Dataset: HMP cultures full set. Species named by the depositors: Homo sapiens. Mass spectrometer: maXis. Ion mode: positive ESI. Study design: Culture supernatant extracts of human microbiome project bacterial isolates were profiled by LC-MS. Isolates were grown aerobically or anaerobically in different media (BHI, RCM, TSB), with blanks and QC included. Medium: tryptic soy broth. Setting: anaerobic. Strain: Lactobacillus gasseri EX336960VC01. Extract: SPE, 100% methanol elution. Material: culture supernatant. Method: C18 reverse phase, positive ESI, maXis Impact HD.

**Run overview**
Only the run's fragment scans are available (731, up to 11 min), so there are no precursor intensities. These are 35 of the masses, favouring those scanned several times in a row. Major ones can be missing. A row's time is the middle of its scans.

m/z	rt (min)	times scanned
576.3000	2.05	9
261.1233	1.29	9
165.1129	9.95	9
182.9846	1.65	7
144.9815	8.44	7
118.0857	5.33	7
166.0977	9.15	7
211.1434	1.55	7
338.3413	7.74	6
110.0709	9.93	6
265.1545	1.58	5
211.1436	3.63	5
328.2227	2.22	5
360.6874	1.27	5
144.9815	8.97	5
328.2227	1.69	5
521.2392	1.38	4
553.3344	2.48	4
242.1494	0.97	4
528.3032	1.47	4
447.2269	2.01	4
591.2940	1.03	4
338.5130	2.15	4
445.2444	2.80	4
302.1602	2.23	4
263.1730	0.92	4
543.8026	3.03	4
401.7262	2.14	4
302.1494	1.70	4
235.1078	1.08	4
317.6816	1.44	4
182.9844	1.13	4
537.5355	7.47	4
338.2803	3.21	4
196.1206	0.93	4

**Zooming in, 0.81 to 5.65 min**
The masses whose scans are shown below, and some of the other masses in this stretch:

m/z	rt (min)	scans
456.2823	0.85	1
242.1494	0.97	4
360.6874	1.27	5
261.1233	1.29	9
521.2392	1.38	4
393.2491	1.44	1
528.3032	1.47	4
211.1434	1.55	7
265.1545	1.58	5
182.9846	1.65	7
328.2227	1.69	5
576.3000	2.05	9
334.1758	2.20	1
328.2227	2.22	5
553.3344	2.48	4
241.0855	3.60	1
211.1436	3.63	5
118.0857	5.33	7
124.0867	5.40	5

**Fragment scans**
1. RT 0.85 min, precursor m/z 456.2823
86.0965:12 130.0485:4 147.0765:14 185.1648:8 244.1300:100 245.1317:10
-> The ion is C21H38N5O6+. Estimated probability 0.99.
Assigned peaks:
m/z 185.1648 C10H21N2O+
m/z 147.0765 C5H11N2O3+
m/z 86.0965 C5H12N+

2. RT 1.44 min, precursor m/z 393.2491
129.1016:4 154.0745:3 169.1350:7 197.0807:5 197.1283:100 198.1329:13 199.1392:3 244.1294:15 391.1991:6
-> The ion is C20H33N4O4+. Estimated probability 0.96.
Assigned peaks:
m/z 244.1294 C10H18N3O4+ (C10H15N lost)
m/z 197.1283 C10H17N2O2+ (C10H16N2O2 lost)

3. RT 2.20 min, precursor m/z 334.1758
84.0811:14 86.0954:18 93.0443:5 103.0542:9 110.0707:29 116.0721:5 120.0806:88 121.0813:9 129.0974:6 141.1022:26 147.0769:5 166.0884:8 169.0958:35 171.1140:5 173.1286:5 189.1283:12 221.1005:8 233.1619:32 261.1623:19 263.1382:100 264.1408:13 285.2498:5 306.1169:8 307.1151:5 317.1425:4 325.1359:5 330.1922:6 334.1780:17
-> Ion C17H24N3O4+, likely [M+H]+ of C17H23N3O4; structure open. Estimated probability 0.96.
Structure candidates for C17H23N3O4 [M+H]+, most likely first:
Ala-Pro-Phe, CC(N)C(=O)N1CCCC1C(=O)NC(Cc1ccccc1)C(=O)O 0.11
Ala-Phe-Pro, CC(N)C(=O)NC(Cc1ccccc1)C(=O)N1CCCC1C(=O)O 0.03
other 0.86
Assigned peaks:
m/z 334.1780 C17H24N3O4+ (precursor)
m/z 263.1382 C14H19N2O3+ (C3H5NO lost)
m/z 189.1283 C13H17O+ (C4H7N3O3 lost)
m/z 173.1286 C8H17N2O2+ (C9H7NO2 lost)
m/z 169.0958 C8H13N2O2+ (C9H11NO2 lost)
m/z 147.0769 C5H11N2O3+ (C12H13NO lost)
m/z 141.1022 C7H13N2O+ (C10H11NO3 lost)
m/z 120.0806 C8H10N+
m/z 110.0707 C5H8N3+
m/z 103.0542 C8H7+
m/z 93.0443 C5H5N2+
m/z 86.0954 C5H12N+
m/z 84.0811 C5H10N+

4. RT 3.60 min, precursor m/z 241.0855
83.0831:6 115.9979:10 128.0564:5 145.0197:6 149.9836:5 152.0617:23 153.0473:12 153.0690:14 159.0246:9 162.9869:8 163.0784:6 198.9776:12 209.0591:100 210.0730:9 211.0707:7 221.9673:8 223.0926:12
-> Ion C15H13O3+, likely [M+H]+ of C15H12O3; structure open. Estimated probability 0.94.
Structure candidates for C15H12O3 [M+H]+, most likely first:
Methyl 2-benzoylbenzoate, COC(=O)c1ccccc1C(=O)c1ccccc1 0.36
methyl 2-hydroxy-9H-fluorene-1-carboxylate, COC(=O)c1c(O)ccc2c1Cc1ccccc1-2 0.04
other 0.60
Assigned peaks:
m/z 209.0591 C14H9O2+ (CH4O lost)
m/z 153.0690 C12H9+ (C3H4O3 lost)
m/z 152.0617 C12H8+•

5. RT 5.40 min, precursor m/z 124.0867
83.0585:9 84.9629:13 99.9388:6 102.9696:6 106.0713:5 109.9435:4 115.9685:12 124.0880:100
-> Ion formula probably C6H10N3+. This scan alone may not settle the call.

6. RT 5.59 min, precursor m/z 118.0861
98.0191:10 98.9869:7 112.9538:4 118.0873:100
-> The ion is C5H12NO2+.

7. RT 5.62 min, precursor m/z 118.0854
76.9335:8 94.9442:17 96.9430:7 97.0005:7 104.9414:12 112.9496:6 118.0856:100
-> Ion formula probably C5H12NO2+. This scan alone may not settle the call.

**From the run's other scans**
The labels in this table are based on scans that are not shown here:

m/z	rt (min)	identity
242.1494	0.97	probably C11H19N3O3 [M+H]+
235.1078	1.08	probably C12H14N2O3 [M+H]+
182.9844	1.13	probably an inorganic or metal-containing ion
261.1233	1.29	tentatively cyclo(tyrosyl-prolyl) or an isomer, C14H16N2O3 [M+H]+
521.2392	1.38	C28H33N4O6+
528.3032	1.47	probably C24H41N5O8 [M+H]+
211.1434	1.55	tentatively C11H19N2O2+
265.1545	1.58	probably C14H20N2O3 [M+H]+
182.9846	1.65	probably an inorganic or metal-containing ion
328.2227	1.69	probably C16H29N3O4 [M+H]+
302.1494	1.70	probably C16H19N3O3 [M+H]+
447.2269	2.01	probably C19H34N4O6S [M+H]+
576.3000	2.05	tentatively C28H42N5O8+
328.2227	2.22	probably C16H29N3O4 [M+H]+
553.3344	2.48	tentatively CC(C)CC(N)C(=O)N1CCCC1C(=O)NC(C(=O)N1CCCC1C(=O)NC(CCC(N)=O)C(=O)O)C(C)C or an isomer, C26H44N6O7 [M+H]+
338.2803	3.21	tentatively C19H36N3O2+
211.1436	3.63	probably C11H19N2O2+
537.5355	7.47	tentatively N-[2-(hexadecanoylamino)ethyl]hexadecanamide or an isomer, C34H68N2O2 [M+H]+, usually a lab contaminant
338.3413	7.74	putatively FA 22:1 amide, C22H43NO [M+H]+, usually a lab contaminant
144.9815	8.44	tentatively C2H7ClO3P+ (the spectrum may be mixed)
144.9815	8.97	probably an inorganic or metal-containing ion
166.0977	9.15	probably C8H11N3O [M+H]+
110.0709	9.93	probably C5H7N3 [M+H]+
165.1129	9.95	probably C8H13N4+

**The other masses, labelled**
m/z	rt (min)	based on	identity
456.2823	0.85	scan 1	C21H38N5O6+
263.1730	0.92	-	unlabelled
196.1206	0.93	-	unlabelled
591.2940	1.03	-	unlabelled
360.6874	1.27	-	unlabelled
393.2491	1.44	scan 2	C20H33N4O4+
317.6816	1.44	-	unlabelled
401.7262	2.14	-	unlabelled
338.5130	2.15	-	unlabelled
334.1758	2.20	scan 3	probably C17H23N3O4 [M+H]+
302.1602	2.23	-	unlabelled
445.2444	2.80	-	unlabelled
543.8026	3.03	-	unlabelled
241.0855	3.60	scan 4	probably C15H12O3 [M+H]+
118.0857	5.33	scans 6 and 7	probably C5H12NO2+
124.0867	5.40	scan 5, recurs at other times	tentatively C6H10N3+ (perhaps background, or a peak's tail)